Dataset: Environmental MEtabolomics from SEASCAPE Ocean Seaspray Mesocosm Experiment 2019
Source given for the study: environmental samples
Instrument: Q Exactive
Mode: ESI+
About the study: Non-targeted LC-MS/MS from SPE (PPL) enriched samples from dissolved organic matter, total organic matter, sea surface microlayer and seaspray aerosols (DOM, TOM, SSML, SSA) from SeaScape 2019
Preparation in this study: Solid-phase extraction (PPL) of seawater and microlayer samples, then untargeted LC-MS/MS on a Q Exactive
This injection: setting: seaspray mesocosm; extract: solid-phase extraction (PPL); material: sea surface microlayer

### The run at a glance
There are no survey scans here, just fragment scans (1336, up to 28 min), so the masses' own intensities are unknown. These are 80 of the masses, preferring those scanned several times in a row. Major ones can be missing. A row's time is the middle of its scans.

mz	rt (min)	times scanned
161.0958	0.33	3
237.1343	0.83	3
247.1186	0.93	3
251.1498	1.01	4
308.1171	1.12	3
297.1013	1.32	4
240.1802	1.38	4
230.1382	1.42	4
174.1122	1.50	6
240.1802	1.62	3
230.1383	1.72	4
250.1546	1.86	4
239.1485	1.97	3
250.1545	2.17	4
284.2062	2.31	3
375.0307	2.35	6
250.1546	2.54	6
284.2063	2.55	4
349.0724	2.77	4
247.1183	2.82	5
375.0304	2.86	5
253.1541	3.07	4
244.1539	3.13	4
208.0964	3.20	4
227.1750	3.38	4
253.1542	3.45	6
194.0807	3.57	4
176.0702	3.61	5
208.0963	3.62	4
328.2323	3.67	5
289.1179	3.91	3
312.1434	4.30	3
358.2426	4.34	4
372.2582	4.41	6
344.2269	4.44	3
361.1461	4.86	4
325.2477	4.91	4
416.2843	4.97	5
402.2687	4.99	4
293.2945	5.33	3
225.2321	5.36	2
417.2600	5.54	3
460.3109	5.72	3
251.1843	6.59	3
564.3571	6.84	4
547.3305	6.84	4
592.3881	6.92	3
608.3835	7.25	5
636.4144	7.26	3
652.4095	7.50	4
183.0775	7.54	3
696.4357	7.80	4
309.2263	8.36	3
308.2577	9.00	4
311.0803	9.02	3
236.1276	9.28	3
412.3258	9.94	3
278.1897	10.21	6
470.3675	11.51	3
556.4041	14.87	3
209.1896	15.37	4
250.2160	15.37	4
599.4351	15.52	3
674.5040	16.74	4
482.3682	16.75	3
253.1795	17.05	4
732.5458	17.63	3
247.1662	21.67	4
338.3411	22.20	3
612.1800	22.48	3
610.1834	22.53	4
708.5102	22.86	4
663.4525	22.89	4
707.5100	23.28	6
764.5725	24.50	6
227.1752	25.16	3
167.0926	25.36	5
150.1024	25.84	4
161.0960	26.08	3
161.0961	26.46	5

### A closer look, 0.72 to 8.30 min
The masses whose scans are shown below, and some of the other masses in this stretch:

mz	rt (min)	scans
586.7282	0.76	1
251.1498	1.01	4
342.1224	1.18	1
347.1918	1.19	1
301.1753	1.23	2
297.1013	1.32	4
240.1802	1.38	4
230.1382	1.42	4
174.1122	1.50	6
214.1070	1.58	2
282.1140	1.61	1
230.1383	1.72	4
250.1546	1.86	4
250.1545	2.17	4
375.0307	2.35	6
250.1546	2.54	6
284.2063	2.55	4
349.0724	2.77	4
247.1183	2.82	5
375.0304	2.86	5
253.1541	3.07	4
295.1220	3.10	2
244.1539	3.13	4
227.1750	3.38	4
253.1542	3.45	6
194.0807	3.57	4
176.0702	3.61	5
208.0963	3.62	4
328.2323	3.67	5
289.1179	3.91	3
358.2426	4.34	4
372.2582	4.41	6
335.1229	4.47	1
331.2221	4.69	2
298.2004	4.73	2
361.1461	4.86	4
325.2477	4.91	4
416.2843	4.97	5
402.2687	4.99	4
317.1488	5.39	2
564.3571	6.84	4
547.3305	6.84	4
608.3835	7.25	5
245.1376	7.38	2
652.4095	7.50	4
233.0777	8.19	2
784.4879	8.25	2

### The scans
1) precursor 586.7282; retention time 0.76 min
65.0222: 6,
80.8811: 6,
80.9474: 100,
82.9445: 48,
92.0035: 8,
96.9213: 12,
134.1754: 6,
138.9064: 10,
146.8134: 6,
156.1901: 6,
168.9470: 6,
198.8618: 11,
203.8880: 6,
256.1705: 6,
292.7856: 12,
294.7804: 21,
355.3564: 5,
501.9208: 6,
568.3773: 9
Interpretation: Reads as inorganic or metal-containing ion. Estimated probability 0.65.

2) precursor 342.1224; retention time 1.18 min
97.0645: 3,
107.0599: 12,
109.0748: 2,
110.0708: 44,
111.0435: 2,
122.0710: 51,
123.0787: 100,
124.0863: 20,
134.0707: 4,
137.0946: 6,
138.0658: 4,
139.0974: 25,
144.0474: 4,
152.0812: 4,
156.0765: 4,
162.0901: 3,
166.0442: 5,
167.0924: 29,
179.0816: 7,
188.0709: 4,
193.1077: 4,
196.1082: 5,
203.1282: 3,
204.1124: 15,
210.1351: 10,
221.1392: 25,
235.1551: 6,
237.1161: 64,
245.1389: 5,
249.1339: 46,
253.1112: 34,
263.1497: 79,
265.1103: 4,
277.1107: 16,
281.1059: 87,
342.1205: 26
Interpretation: Tentative composition C13H20N5O4S+. This ion alone may not settle the call. Estimated probability 0.83.
Fragment ions: 342.1205: C13H20N5O4S+ precursor; 281.1059: C12H17N4O2S+ (CH3NO2 lost); 263.1497: C13H19N4O2+ (HNO2S lost); 253.1112: C11H17N4OS+ (C2H3NO3 lost); 249.1339: C12H17N4O2+ (CH3NO2S lost); 245.1389: C13H17N4O+ (H3NO3S lost); 237.1161: C11H17N4S+; 235.1551: C12H19N4O+; 221.1392: C11H17N4O+; 210.1351: C9H16N5O+; 204.1124: C11H14N3O+; 196.1082: C9H14N3O2+; 193.1077: C9H13N4O+; 179.0816: C9H11N2O2+; 167.0924: C7H11N4O+; 144.0474: C6H10NOS+; 139.0974: C6H11N4+; 124.0863: C6H10N3+; 123.0787: C6H9N3+•; 122.0710: C6H8N3+; 110.0708: C5H8N3+; 107.0599: C6H7N2+

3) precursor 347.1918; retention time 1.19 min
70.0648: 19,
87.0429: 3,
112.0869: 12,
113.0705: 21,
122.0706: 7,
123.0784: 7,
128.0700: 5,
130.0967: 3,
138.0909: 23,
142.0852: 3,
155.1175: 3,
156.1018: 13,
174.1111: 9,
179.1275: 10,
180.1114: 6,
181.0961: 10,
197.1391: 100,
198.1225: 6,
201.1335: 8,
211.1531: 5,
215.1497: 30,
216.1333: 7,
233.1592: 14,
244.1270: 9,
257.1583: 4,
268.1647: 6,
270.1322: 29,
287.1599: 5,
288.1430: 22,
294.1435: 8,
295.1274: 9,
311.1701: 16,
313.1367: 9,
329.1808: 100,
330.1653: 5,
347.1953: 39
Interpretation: Tentative composition C14H27N4O6+. Estimated probability 0.70.
Fragment ions: 347.1953: C14H27N4O6+ precursor; 330.1653: C14H24N3O6+ (NH3 lost); 329.1808: C14H25N4O5+ (H2O lost); 311.1701: C14H23N4O4+ (2 H2O lost); 294.1435: C14H20N3O4+ (2 H2O + NH3 lost); 288.1430: C13H22NO6+ (CH5N3 lost); 287.1599: C13H23N2O5+ (CH4N2O lost); 270.1322: C13H20NO5+ (CH7N3O lost); 268.1647: C13H22N3O3+ (CH5NO3 lost); 233.1592: C9H21N4O3+; 216.1333: C9H18N3O3+; 215.1497: C9H19N4O2+; 201.1335: C8H17N4O2+; 198.1225: C9H16N3O2+; 197.1391: C9H17N4O+; 181.0961: C9H13N2O2+; 179.1275: C8H19O4+; 174.1111: C8H16NO3+; 156.1018: C8H14NO2+; 138.0909: C8H12NO+; 128.0700: C6H10NO2+; 122.0706: C6H8N3+; 113.0705: C5H9N2O+; 112.0869: C5H10N3+; 70.0648: C4H8N+

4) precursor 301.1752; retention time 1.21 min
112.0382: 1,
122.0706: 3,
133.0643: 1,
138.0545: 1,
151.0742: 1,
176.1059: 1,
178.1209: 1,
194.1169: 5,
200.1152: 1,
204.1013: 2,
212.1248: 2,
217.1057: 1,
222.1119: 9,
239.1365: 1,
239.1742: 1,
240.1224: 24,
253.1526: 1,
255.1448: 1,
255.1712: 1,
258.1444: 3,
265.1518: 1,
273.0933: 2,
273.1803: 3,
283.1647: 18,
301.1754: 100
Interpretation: Ion formula C14H25N2O5+; adduct and structure open. Estimated probability 0.94.
Fragment ions: 301.1754: C14H25N2O5+ precursor; 283.1647: C14H23N2O4+ (H2O lost); 273.1803: C13H25N2O4+ (CO lost); 240.1224: C12H18NO4+ (C2H7NO lost); 222.1119: C12H16NO3+; 204.1013: C12H14NO2+; 194.1169: C11H16NO2+; 176.1059: C11H14NO+

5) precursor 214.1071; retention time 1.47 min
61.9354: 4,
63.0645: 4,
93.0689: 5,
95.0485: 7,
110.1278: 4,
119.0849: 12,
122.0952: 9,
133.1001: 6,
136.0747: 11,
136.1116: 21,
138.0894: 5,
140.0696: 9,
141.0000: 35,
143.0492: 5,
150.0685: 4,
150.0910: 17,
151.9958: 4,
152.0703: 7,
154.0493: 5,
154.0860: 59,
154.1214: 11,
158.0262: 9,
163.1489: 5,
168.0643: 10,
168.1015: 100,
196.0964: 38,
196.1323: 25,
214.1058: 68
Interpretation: Tentatively kainic acid, C=C(C)C1CNC(C(=O)O)C1CC(=O)O or a related isomer (C10H15NO4, [M+H]+). Estimated probability 0.52. Class: Carboxylic acids and derivatives.
Chance of each structure for C10H15NO4 [M+H]+: kainic acid, C=C(C)C1CNC(C(=O)O)C1CC(=O)O: 46%; CC1(C)OC(=O)CC2C(C(=O)O)NCC21: 19%; other: 35%
Fragment ions: 214.1058: C10H16NO4+ precursor; 196.0964: C10H14NO3+ (H2O lost); 168.1015: C9H14NO2+ (CH2O2 lost); 168.0643: C8H10NO3+ (C2H6O lost); 154.0860: C8H12NO2+ (C2H4O2 lost); 154.0493: C7H8NO3+ (C3H8O lost); 152.0703: C8H10NO2+ (C2H6O2 lost); 150.0910: C9H12NO+ (CH2O2 + H2O lost); 143.0492: C10H7O+; 140.0696: C7H10NO2+ (C3H6O2 lost); 136.1116: C9H14N+ (CH2O4 lost); 136.0747: C8H10NO+ (C2H6O3 lost); 122.0952: C8H12N+ (C2H4O4 lost); 119.0849: C9H11+ (CH5NO4 lost); 95.0485: C6H7O+; 93.0689: C7H9+

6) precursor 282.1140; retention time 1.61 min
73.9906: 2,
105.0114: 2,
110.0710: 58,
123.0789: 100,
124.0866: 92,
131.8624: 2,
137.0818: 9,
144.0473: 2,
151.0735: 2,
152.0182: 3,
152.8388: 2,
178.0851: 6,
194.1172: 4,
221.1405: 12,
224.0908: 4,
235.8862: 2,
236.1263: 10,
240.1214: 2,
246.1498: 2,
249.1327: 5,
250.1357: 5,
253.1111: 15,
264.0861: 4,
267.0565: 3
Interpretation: By mass alone: 137.0818 C6H9N4+.

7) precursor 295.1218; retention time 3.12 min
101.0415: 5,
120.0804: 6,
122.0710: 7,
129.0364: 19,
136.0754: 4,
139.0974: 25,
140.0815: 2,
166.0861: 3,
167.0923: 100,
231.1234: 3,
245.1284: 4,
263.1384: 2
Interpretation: Tentative formulas, best first: C13H19N4O2S+, score 0.73. The first would be C13H18N4O2S as [M+H]+. Assuming C13H19N4O2S+: assigned product ions: 167.0923 C7H11N4O+, 139.0974 C6H11N4+, 136.0754 C8H10NO+, 129.0364 C6H9OS+, 122.0710 C6H8N3+, 120.0804 C8H10N+, 101.0415 C5H9S+.

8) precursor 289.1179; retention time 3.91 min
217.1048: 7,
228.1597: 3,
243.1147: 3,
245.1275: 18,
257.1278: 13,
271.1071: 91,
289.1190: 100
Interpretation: Ion C15H17N2O4+, likely [M+H]+ of C15H16N2O4; structure open. Estimated probability 0.95.
Fragment ions: 289.1190: C15H17N2O4+ precursor; 271.1071: C15H15N2O3+ (H2O lost); 245.1275: C14H17N2O2+ (CO2 lost)

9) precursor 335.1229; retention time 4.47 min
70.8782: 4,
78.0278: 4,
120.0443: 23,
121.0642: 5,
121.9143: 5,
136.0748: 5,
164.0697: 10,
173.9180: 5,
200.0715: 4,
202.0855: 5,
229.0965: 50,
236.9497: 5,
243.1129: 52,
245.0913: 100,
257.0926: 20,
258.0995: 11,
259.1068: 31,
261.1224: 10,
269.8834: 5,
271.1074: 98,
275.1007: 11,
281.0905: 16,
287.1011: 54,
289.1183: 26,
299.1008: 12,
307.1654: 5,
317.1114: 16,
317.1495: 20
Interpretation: Ion C16H19N2O6+, likely [M+H]+ of C16H18N2O6; structure open. Estimated probability 0.82.
Fragment ions: 317.1114: C16H17N2O5+ (H2O lost); 299.1008: C16H15N2O4+ (2 H2O lost); 289.1183: C15H17N2O4+ (CH2O2 lost); 287.1011: C15H15N2O4+ (CH4O2 lost); 281.0905: C16H13N2O3+ (3 H2O lost); 275.1007: C14H15N2O4+ (C2H4O2 lost); 271.1074: C15H15N2O3+ (CH2O2 + H2O lost); 261.1224: C14H17N2O3+ (C2H2O3 lost); 259.1068: C14H15N2O3+ (C2H4O3 lost); 258.0995: C14H14N2O3+•; 257.0926: C14H13N2O3+ (C2H6O3 lost); 245.0913: C13H13N2O3+ (C3H6O3 lost); 243.1129: C14H15N2O2+ (C2H4O4 lost); 229.0965: C13H13N2O2+; 202.0855: C12H12NO2+; 164.0697: C9H10NO2+; 136.0748: C8H10NO+; 121.0642: C8H9O+; 120.0443: C7H6NO+

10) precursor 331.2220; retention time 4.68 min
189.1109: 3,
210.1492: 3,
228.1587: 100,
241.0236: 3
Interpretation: Ion formula C16H31N2O5+; adduct and structure open. Estimated probability 0.94.
Fragment ions: 228.1587: C12H22NO3+

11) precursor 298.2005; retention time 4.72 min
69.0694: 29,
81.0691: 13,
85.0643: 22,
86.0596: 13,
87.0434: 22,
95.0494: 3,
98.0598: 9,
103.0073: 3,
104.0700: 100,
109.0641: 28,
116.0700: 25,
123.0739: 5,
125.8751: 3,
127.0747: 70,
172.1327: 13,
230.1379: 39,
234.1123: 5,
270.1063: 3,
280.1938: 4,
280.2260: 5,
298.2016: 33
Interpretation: Ion formula C16H28NO4+; adduct and structure open. Estimated probability 0.99.
Fragment ions: 298.2016: C16H28NO4+ precursor; 230.1379: C11H20NO4+ (C5H8 lost); 172.1327: C9H18NO2+; 127.0747: C7H11O2+; 116.0700: C5H10NO2+; 109.0641: C7H9O+; 104.0700: C4H10NO2+; 98.0598: C5H8NO+; 87.0434: C4H7O2+; 86.0596: C4H8NO+; 85.0643: C5H9O+; 81.0691: C6H9+; 69.0694: C5H9+

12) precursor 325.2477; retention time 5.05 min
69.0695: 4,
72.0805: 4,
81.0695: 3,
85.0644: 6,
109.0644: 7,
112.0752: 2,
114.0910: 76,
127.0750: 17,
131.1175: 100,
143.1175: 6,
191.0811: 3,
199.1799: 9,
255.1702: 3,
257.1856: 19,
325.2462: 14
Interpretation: Ion C18H33N2O3+, likely [M+H]+ of C18H32N2O3; structure open. Estimated probability 0.85.
Fragment ions: 325.2462: C18H33N2O3+ precursor; 257.1856: C13H25N2O3+ (C5H8 lost); 199.1799: C11H23N2O+; 143.1175: C7H15N2O+; 131.1175: C6H15N2O+; 127.0750: C7H11O2+; 114.0910: C6H12NO+; 109.0644: C7H9O+; 85.0644: C5H9O+; 69.0695: C5H9+

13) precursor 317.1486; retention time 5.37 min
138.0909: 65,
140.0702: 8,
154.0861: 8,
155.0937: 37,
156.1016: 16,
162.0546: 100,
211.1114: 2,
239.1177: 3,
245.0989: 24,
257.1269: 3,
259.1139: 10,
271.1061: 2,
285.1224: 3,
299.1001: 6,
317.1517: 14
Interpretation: Ion formula C17H21N2O4+; adduct and structure open. Estimated probability 1.00.
Fragment ions: 317.1517: C17H21N2O4+ precursor; 162.0546: C9H8NO2+; 156.1016: C8H14NO2+; 154.0861: C8H12NO2+; 140.0702: C7H10NO2+; 138.0909: C8H12NO+

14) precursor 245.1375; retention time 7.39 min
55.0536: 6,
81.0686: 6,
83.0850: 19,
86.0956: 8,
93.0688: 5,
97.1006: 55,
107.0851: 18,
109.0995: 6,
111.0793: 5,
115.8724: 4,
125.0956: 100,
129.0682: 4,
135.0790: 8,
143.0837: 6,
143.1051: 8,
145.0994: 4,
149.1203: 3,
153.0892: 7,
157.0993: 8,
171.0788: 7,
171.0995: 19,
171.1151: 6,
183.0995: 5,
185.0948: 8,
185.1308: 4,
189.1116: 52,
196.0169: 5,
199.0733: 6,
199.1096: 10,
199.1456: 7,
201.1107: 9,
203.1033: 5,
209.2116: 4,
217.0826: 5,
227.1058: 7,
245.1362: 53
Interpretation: Ion formula C12H21O5+; adduct and structure open. A better scan would help confirm this. Estimated probability 0.97.
Fragment ions: 245.1362: C12H21O5+ precursor; 201.1107: C10H17O4+ (C2H4O lost); 189.1116: C9H17O4+ (C3H4O lost); 125.0956: C8H13O+; 111.0793: C7H11O+; 107.0851: C8H11+; 97.1006: C7H13+; 93.0688: C7H9+; 83.0850: C6H11+; 55.0536: C4H7+

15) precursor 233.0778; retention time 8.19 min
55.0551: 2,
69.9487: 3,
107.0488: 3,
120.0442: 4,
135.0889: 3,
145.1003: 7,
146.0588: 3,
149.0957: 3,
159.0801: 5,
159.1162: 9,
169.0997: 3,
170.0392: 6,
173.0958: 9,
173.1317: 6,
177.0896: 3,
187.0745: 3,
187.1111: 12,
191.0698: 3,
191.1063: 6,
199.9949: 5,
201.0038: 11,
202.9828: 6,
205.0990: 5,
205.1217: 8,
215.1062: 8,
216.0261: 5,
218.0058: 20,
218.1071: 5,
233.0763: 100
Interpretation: Tentative composition C11H14NaO4+.

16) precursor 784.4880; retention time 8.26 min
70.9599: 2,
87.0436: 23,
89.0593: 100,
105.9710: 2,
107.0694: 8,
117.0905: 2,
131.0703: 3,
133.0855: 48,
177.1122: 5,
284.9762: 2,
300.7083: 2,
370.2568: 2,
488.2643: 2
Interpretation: Likely HO-PEG17-OH, OCCOCCOCCOCCOCCOCCOCCOCCOCCOCCOCCOCCOCCOCCOCCOCCOCCO (C34H70O18, [M+NH4]+). Estimated probability 0.87. Class: Organooxygen compounds.
Chance of each structure for C34H70O18 [M+NH4]+: HO-PEG17-OH, OCCOCCOCCOCCOCCOCCOCCOCCOCCOCCOCCOCCOCCOCCOCCOCCOCCO: 87%; other: 13%
Fragment ions: 177.1122: C8H17O4+ (piece *CCOCCOCCOCCO); 133.0855: C6H13O3+ (piece *CCOCCOCCO); 107.0694: C4H11O3+ (piece *OCCOCCO); 89.0593: C4H9O2+ (piece *CCOCCO); 87.0436: C4H7O2+

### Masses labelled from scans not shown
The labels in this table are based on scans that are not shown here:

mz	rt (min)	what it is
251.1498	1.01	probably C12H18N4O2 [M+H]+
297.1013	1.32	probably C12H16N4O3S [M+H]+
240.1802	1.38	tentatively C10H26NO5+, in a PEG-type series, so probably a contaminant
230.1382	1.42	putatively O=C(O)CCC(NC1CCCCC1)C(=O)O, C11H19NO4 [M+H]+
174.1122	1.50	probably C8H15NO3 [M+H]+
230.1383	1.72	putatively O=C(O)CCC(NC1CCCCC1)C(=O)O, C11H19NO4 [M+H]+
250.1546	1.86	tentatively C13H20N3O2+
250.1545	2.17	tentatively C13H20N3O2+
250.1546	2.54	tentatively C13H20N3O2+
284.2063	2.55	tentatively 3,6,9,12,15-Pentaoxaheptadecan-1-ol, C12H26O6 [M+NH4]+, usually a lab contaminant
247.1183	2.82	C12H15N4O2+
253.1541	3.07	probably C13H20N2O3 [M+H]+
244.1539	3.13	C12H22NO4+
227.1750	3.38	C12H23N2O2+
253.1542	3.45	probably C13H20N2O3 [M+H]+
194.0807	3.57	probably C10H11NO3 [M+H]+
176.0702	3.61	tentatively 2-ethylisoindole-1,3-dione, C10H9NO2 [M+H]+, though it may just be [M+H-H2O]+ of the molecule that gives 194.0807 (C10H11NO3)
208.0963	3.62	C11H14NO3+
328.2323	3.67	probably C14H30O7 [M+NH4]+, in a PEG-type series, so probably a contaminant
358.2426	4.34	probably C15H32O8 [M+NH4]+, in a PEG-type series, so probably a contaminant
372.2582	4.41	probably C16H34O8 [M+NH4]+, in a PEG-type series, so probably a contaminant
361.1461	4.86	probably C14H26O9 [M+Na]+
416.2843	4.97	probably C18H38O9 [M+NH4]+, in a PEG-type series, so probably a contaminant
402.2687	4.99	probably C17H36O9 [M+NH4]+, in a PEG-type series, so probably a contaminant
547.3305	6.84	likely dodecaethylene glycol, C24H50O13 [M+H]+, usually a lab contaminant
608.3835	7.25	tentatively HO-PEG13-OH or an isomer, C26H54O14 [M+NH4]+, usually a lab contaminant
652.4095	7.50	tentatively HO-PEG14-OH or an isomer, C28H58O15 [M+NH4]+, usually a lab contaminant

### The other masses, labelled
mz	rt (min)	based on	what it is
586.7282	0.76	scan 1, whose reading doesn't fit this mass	no label
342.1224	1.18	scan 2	tentatively C13H20N5O4S+
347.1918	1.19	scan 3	tentatively C14H27N4O6+
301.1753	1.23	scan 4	C14H25N2O5+
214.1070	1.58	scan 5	tentatively kainic acid or an isomer, C10H15NO4 [M+H]+
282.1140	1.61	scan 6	no label
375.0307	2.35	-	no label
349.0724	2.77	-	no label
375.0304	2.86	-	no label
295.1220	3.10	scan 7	no label
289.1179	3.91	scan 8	probably C15H16N2O4 [M+H]+
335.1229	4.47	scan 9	probably C16H18N2O6 [M+H]+
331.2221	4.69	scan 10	C16H31N2O5+
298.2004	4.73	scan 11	C16H28NO4+
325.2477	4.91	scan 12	probably C18H32N2O3 [M+H]+
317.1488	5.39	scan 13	C17H21N2O4+
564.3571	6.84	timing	probably [M+NH4]+ of the molecule that gives 547.3305 (likely dodecaethylene glycol), usually a lab contaminant
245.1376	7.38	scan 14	probably C12H21O5+
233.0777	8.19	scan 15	tentatively C11H14NaO4+
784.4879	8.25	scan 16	likely HO-PEG17-OH, C34H70O18 [M+NH4]+, usually a lab contaminant

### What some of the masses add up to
- At 6.84 min, 2 masses probably come from one molecule, likely dodecaethylene glycol (C24H50O13), usually a lab contaminant: 547.3305 [M+H]+ and 564.3571 [M+NH4]+.